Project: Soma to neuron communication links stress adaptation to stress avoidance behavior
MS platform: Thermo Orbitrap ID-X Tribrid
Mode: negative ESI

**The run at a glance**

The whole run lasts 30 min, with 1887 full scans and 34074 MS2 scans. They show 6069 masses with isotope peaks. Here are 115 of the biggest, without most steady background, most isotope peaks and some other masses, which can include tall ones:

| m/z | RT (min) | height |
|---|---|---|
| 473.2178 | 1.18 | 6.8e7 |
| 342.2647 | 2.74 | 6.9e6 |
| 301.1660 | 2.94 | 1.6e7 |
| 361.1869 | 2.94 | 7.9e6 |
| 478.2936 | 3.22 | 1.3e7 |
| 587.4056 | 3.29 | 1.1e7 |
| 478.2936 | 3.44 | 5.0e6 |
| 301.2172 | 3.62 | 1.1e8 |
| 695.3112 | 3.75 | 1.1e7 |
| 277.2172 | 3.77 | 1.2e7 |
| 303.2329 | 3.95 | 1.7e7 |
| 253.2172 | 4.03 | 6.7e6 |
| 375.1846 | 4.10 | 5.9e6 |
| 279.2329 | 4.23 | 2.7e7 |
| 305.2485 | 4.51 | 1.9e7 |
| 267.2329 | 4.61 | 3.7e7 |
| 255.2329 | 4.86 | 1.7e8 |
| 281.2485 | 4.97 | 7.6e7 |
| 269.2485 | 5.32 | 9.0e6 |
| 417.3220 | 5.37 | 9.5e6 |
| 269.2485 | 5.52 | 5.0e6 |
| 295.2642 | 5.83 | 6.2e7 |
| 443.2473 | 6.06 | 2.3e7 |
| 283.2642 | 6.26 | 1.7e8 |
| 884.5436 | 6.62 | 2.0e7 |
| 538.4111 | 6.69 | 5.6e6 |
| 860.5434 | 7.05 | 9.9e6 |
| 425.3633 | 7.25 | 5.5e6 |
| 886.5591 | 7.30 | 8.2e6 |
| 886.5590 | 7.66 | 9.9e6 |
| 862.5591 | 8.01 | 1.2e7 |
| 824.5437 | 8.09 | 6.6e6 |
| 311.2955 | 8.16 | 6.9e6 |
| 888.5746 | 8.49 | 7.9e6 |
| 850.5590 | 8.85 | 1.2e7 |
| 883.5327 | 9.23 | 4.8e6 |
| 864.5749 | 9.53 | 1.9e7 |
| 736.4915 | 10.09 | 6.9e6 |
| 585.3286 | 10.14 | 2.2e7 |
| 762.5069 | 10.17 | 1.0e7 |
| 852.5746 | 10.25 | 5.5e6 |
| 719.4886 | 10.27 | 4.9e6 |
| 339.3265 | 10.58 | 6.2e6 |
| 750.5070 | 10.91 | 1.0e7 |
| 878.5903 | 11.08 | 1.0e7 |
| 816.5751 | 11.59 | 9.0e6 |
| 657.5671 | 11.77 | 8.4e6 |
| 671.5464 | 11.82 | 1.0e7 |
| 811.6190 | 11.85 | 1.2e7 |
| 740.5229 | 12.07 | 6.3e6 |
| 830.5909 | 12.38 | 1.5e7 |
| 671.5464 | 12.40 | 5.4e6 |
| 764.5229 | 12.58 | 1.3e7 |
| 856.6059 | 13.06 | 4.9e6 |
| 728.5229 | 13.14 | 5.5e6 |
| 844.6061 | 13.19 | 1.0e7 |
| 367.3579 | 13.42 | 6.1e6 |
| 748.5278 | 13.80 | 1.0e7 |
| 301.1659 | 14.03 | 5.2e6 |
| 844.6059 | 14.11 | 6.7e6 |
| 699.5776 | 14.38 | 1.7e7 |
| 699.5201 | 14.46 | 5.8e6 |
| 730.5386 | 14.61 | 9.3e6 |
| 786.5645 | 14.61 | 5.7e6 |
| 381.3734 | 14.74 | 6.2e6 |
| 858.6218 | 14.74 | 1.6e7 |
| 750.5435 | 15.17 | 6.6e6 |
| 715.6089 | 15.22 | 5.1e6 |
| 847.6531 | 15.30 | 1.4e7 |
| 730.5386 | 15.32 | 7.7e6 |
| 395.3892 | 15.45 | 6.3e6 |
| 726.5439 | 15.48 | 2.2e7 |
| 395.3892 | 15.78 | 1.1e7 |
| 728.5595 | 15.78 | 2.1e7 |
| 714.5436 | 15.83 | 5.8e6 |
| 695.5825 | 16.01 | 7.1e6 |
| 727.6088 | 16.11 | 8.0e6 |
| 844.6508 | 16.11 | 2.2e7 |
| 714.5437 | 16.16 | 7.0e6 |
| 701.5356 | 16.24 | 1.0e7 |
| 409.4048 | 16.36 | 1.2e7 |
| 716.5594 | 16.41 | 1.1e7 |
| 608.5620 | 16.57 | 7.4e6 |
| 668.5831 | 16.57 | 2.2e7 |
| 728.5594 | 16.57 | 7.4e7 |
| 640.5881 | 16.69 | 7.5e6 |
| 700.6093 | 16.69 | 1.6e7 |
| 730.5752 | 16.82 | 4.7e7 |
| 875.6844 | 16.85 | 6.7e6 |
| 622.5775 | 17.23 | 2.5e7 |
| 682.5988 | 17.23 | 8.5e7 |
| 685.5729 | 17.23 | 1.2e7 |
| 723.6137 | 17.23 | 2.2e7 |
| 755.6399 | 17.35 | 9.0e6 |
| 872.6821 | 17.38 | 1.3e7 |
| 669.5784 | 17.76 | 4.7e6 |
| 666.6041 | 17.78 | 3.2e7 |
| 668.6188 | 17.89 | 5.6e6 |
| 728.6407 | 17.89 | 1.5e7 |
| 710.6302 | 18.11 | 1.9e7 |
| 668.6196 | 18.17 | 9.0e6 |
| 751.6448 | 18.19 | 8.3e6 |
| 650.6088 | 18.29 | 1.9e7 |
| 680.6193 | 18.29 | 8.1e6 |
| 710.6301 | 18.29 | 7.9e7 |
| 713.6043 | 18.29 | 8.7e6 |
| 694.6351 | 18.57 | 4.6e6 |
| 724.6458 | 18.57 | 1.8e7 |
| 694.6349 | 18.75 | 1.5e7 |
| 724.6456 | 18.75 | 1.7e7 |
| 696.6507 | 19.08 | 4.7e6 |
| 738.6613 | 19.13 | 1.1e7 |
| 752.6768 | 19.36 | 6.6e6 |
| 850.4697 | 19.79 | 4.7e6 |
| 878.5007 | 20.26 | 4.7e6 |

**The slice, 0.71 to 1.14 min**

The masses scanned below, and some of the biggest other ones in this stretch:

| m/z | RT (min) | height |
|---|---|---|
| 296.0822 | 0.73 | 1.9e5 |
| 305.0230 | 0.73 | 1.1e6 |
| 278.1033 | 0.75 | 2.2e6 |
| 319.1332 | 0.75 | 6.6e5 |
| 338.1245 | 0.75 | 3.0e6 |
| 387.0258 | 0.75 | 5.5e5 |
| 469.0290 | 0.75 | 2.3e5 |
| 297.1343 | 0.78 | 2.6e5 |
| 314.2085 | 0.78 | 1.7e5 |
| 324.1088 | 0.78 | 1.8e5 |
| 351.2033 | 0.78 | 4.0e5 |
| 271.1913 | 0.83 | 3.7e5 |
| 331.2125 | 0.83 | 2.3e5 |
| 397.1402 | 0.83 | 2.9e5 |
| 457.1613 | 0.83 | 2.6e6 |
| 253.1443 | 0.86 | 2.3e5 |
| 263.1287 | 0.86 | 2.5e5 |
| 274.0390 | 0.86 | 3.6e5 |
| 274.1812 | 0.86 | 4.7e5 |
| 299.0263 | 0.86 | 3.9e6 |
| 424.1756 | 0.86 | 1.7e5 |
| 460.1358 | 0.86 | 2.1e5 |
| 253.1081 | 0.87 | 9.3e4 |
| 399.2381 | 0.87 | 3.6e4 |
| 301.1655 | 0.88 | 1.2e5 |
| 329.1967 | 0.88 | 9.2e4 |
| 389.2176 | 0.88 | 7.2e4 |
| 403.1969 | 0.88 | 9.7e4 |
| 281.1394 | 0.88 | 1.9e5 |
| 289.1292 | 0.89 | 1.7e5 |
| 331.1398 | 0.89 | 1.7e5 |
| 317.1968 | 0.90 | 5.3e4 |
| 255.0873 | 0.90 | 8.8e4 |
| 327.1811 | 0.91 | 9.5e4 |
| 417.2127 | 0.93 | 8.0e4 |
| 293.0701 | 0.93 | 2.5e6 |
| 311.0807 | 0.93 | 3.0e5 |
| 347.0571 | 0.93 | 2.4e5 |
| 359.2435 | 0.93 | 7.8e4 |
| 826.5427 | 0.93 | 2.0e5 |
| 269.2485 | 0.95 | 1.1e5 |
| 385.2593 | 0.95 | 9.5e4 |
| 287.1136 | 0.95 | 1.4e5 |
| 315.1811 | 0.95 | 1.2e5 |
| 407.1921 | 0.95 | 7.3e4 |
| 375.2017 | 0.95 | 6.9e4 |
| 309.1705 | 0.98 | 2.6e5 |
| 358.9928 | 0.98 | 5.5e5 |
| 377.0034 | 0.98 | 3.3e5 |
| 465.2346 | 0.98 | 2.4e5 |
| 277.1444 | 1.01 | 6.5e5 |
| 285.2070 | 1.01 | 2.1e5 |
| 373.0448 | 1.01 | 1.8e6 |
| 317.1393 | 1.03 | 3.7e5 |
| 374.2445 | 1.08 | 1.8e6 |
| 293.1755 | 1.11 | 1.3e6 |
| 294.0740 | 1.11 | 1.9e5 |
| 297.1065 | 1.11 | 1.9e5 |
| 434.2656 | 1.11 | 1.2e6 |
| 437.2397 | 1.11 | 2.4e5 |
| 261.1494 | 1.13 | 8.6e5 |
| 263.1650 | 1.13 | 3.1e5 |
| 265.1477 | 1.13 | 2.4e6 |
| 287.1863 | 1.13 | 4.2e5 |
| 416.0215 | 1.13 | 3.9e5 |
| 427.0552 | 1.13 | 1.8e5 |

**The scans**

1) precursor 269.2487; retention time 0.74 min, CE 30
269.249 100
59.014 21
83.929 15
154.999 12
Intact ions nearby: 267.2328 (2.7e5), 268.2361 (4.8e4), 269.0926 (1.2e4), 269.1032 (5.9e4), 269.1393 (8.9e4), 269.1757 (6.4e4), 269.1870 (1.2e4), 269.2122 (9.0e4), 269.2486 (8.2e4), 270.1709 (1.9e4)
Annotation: Tentative composition C17H33O2-. This scan alone may not settle the call. The spectrum may be mixed.

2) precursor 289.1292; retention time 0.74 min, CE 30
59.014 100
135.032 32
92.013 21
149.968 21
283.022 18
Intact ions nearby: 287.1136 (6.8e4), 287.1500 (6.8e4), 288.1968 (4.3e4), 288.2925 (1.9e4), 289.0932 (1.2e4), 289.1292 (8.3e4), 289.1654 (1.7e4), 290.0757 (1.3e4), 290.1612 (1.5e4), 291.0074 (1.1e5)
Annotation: Ion formula C13H21O7-; adduct and structure open. This scan alone may not settle the call.
Peak assignments: m/z 59.014 C2H3O2-

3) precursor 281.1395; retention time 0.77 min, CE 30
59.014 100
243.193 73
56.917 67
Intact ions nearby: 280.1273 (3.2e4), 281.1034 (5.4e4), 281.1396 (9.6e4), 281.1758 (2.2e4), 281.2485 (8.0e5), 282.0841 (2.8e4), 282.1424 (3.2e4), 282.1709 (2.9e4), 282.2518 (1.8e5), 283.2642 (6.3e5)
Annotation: Tentative composition C15H21O5-. This ion alone may not settle the call. The spectrum may be mixed.

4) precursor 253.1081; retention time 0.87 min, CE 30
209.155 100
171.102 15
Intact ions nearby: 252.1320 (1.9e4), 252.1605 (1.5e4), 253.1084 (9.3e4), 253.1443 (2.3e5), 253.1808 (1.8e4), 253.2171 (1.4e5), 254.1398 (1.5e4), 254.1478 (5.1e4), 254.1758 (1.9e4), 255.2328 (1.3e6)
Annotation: Tentative composition C13H17O5-. This ion alone may not settle the call. The spectrum may be mixed.

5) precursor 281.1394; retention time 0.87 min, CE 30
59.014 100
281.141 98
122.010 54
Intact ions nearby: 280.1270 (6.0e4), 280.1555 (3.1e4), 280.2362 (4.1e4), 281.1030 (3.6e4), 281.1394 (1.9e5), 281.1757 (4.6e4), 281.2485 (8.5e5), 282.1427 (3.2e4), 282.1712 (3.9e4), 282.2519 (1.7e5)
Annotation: Tentative composition C15H21O5-. This ion alone may not settle the call. The spectrum may be mixed.
Peak assignments: m/z 59.014 C2H3O2-; m/z 281.141 C15H21O5- precursor

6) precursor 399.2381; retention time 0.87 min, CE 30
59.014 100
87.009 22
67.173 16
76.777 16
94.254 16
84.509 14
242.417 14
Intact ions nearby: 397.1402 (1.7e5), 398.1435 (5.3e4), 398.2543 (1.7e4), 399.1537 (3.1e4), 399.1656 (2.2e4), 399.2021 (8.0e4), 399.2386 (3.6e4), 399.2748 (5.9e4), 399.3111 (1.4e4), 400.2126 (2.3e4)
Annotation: Ion formula C21H35O7-; adduct and structure open. The spectrum may be mixed.
Peak assignments: m/z 59.014 C2H3O2-; m/z 87.009 C3H3O3-

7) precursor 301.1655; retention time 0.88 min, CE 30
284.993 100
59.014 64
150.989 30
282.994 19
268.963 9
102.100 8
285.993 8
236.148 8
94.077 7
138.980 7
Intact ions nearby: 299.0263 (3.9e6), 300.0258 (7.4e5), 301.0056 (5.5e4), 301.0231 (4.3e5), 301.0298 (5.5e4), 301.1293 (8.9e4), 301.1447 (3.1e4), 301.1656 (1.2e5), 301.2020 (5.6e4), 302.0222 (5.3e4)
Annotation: Tentative composition C15H25O6-. The spectrum may be mixed.

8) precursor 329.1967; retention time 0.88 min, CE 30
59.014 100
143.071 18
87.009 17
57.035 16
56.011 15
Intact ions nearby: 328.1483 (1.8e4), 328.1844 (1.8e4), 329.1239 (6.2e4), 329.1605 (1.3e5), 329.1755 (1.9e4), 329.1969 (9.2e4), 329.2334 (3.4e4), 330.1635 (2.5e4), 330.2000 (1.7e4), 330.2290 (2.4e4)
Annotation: Tentative composition C17H29O6-. The spectrum may be mixed.
Peak assignments: m/z 57.035 C3H5O-; m/z 59.014 C2H3O2-; m/z 87.009 C3H3O3-; m/z 143.071 C7H11O3- loss of C10H18O3

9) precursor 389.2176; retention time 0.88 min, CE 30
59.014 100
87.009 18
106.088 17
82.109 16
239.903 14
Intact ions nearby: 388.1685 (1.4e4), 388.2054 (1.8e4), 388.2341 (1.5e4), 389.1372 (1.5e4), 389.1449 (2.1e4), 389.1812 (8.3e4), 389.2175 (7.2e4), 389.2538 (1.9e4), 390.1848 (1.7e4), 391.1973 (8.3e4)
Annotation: Tentative composition C19H33O8-. The spectrum may be mixed.
Peak assignments: m/z 59.014 C2H3O2-; m/z 87.009 C3H3O3-

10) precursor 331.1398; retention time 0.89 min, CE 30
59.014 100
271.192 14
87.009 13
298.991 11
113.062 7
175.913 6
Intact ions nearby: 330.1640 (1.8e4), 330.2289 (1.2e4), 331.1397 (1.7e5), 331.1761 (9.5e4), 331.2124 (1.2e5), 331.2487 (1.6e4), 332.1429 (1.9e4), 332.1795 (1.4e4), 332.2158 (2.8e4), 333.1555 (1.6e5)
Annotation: Tentative composition C15H23O8-. The spectrum may be mixed.
Peak assignments: m/z 59.014 C2H3O2-; m/z 87.009 C3H3O3-

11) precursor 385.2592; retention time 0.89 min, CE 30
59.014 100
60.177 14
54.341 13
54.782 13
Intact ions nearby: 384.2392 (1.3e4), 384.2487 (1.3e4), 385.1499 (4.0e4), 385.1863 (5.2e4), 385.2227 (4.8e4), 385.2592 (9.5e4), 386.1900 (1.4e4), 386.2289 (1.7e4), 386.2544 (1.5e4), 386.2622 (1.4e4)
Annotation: Ion formula C21H37O6-; adduct and structure open. This scan alone may not settle the call. The spectrum may be mixed.
Peak assignments: m/z 59.014 C2H3O2-

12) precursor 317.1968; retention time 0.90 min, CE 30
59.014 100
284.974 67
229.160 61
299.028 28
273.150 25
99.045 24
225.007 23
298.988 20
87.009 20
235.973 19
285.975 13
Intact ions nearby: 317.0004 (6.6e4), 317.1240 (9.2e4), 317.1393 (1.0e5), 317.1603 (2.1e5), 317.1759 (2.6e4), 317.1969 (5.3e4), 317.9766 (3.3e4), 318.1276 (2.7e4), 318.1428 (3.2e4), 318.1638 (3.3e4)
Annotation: Tentative composition C16H29O6-. The spectrum may be mixed.

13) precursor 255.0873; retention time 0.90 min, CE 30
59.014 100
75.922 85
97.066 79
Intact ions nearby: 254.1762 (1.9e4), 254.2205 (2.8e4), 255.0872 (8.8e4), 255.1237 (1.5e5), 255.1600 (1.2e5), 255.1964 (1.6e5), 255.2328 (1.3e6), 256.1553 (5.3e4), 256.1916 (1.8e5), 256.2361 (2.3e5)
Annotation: Likely formula C12H16O6 ([M-H]-, ion C12H15O6-). The spectrum may be mixed.
Peak assignments: m/z 59.014 C2H3O2- loss of C10H12O4; m/z 97.066 C6H9O- loss of C6H6O5

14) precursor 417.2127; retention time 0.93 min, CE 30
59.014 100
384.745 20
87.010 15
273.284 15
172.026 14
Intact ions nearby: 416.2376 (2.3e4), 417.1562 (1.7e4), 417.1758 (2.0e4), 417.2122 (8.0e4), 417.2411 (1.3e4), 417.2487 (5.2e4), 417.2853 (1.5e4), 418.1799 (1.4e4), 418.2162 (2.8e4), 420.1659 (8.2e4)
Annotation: Tentative composition C20H33O9-. The spectrum may be mixed.
Peak assignments: m/z 59.014 C2H3O2-; m/z 87.010 C3H3O3-

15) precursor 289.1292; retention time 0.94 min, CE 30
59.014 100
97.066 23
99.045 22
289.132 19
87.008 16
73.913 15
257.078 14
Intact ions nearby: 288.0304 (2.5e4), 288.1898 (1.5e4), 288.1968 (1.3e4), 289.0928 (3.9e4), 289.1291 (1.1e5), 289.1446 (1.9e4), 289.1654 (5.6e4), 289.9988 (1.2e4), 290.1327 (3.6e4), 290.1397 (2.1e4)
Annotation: Tentative composition C13H21O7-. The spectrum may be mixed.
Peak assignments: m/z 59.014 C2H3O2-; m/z 87.008 C3H3O3-; m/z 97.066 C6H9O- loss of C7H12O6; m/z 99.045 C5H7O2- loss of C8H14O5; m/z 289.132 C13H21O7- precursor

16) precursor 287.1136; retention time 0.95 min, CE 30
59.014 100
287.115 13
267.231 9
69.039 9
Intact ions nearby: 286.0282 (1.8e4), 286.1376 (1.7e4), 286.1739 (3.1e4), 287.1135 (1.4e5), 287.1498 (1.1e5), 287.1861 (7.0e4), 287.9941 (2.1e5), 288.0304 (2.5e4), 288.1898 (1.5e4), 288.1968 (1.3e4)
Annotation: Tentative composition C13H19O7-. The spectrum may be mixed.
Peak assignments: m/z 59.014 C2H3O2-; m/z 287.115 C13H19O7- precursor

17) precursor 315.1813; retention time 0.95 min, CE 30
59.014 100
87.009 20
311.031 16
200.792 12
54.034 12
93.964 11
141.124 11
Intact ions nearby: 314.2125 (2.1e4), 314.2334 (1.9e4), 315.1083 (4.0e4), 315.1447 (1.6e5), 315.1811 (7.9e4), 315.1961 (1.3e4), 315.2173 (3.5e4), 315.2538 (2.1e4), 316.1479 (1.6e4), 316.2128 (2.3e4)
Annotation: Tentative composition C16H27O6-. The spectrum may be mixed.
Peak assignments: m/z 59.014 C2H3O2-; m/z 87.009 C3H3O3-

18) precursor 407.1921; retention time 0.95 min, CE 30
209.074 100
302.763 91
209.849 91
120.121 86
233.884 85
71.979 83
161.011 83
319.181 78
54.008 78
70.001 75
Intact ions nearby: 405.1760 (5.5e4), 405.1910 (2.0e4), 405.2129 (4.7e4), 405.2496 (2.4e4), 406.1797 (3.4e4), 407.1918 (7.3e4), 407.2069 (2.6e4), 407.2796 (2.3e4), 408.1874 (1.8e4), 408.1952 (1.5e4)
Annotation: Tentative composition C18H31O10-. This scan alone may not settle the call. Some main peaks are unassigned, so the spectrum may be mixed.

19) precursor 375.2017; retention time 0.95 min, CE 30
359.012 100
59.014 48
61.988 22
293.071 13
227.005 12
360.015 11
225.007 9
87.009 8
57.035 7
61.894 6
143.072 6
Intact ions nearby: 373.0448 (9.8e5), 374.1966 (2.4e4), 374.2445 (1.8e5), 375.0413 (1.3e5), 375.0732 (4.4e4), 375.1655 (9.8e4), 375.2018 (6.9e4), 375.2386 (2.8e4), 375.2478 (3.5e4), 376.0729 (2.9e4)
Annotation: Ion formula C18H31O8-; adduct and structure open. This scan alone may not settle the call. Some main peaks are unassigned, so the spectrum may be mixed. The spectrum may be mixed.

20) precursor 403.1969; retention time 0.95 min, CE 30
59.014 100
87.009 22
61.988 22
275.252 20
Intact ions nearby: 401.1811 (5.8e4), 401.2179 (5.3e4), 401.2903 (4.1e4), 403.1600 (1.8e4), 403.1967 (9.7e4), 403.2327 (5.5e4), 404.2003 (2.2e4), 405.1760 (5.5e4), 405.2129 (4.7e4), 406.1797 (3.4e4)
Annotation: Tentative composition C19H31O9-.
Peak assignments: m/z 59.014 C2H3O2-; m/z 87.009 C3H3O3-

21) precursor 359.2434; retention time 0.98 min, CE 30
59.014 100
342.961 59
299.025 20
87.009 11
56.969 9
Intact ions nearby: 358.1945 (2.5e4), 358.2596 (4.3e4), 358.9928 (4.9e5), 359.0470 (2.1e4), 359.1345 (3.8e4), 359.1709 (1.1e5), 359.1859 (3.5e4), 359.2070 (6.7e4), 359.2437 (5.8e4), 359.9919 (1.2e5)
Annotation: Tentative composition C19H35O6-. This ion alone may not settle the call. The spectrum may be mixed.
Peak assignments: m/z 59.014 C2H3O2-; m/z 87.009 C3H3O3-

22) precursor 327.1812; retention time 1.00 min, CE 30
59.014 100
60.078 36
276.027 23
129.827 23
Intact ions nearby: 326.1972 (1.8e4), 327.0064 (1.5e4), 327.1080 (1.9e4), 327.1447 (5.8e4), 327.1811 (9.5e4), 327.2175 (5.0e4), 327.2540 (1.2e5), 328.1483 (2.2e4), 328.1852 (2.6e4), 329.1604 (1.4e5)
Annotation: Tentative composition C17H27O6-. The spectrum may be mixed.
Peak assignments: m/z 59.014 C2H3O2-

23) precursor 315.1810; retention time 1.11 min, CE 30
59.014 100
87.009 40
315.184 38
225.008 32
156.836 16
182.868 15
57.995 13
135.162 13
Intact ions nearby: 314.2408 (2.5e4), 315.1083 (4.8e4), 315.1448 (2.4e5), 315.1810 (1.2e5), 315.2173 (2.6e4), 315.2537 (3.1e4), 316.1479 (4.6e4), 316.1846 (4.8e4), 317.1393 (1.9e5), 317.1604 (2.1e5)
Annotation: No confident match or formula. The spectrum may be mixed.

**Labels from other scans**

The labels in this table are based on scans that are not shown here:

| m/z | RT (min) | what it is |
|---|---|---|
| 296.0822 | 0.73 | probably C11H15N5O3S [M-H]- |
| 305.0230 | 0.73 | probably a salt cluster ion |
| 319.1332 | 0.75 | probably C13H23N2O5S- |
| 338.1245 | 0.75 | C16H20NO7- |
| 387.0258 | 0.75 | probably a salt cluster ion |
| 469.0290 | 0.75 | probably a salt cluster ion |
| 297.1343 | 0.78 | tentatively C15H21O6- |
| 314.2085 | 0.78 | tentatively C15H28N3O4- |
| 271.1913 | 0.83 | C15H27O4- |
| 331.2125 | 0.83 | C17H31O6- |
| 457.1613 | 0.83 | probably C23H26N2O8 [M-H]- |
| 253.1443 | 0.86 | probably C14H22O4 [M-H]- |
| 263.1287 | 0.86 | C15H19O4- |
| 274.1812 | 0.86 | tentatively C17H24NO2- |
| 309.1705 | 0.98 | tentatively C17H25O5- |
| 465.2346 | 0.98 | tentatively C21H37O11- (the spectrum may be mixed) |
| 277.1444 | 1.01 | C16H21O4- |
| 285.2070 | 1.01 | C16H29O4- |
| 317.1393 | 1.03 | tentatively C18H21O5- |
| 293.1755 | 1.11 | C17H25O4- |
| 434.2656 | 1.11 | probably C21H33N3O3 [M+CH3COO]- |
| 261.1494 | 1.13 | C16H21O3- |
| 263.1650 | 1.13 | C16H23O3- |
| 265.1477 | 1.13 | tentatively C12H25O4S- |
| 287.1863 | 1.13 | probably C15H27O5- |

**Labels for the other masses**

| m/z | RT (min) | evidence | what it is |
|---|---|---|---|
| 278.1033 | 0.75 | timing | probably [M-H]- of the molecule that gives 338.1245 (C14H17NO5) |
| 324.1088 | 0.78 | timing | probably [M+HCOO]- of the molecule that gives 338.1245 (C14H17NO5) |
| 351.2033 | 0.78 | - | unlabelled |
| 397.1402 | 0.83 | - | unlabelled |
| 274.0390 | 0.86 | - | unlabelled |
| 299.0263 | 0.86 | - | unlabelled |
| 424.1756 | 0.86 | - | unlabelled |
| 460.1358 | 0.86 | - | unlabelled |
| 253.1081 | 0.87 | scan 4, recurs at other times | tentatively C13H17O5- (the spectrum may be mixed) (perhaps background, or a peak's tail) |
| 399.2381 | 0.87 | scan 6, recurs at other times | C21H35O7- (the spectrum may be mixed) (perhaps background, or a peak's tail) |
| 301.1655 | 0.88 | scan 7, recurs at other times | tentatively C15H25O6- (the spectrum may be mixed) (perhaps background, or a peak's tail) |
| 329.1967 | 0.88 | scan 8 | tentatively C17H29O6- (the spectrum may be mixed) |
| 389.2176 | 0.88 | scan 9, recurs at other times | tentatively C19H33O8- (the spectrum may be mixed) (perhaps background, or a peak's tail) |
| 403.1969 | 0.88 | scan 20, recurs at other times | tentatively C19H31O9- (perhaps background, or a peak's tail) |
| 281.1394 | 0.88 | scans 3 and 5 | tentatively C15H21O5- (the spectrum may be mixed) |
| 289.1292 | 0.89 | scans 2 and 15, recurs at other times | probably C13H21O7- (perhaps background, or a peak's tail) |
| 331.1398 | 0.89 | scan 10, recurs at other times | tentatively C15H23O8- (the spectrum may be mixed) (perhaps background, or a peak's tail) |
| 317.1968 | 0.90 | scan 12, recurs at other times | tentatively C16H29O6- (the spectrum may be mixed) (perhaps background, or a peak's tail) |
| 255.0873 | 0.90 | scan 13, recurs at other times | probably C12H16O6 [M-H]- (the spectrum may be mixed) (perhaps background, or a peak's tail) |
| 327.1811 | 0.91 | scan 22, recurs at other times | tentatively C17H27O6- (the spectrum may be mixed) (perhaps background, or a peak's tail) |
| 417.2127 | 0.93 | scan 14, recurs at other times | tentatively C20H33O9- (the spectrum may be mixed) (perhaps background, or a peak's tail) |
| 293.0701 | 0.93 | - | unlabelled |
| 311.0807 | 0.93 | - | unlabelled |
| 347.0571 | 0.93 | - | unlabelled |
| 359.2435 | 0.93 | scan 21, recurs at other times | tentatively C19H35O6- (the spectrum may be mixed) (perhaps background, or a peak's tail) |
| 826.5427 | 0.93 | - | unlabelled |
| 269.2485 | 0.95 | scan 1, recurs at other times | tentatively C17H33O2- (the spectrum may be mixed) (perhaps background, or a peak's tail) |
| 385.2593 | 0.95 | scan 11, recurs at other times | probably C21H37O6- (the spectrum may be mixed) (perhaps background, or a peak's tail) |
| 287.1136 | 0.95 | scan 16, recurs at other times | tentatively C13H19O7- (the spectrum may be mixed) (perhaps background, or a peak's tail) |
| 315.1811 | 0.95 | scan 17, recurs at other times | tentatively C16H27O6- (the spectrum may be mixed) (perhaps background, or a peak's tail) |
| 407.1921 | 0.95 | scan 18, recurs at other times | tentatively C18H31O10- (the spectrum may be mixed) (perhaps background, or a peak's tail) |
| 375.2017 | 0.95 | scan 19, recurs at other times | probably C18H31O8- (the spectrum may be mixed) (perhaps background, or a peak's tail) |
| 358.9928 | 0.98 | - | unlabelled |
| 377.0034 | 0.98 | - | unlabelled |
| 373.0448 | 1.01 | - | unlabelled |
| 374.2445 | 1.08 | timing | probably [M-H]- of the molecule that gives 434.2656 (C21H33N3O3) |
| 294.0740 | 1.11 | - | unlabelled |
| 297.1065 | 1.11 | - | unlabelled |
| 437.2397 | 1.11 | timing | probably [M+NO3]- of the molecule that gives 434.2656 (C21H33N3O3) |
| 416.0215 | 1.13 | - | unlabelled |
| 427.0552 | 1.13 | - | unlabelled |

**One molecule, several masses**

- At 0.75 min, 3 masses probably come from one molecule, C14H17NO5: 338.1245 [M+CH3COO]-, 278.1033 [M-H]- and 324.1088 [M+HCOO]-.
- At 1.11 min, 3 masses probably come from one molecule, C21H33N3O3: 434.2656 [M+CH3COO]-, 374.2445 [M-H]- and 437.2397 [M+NO3]-.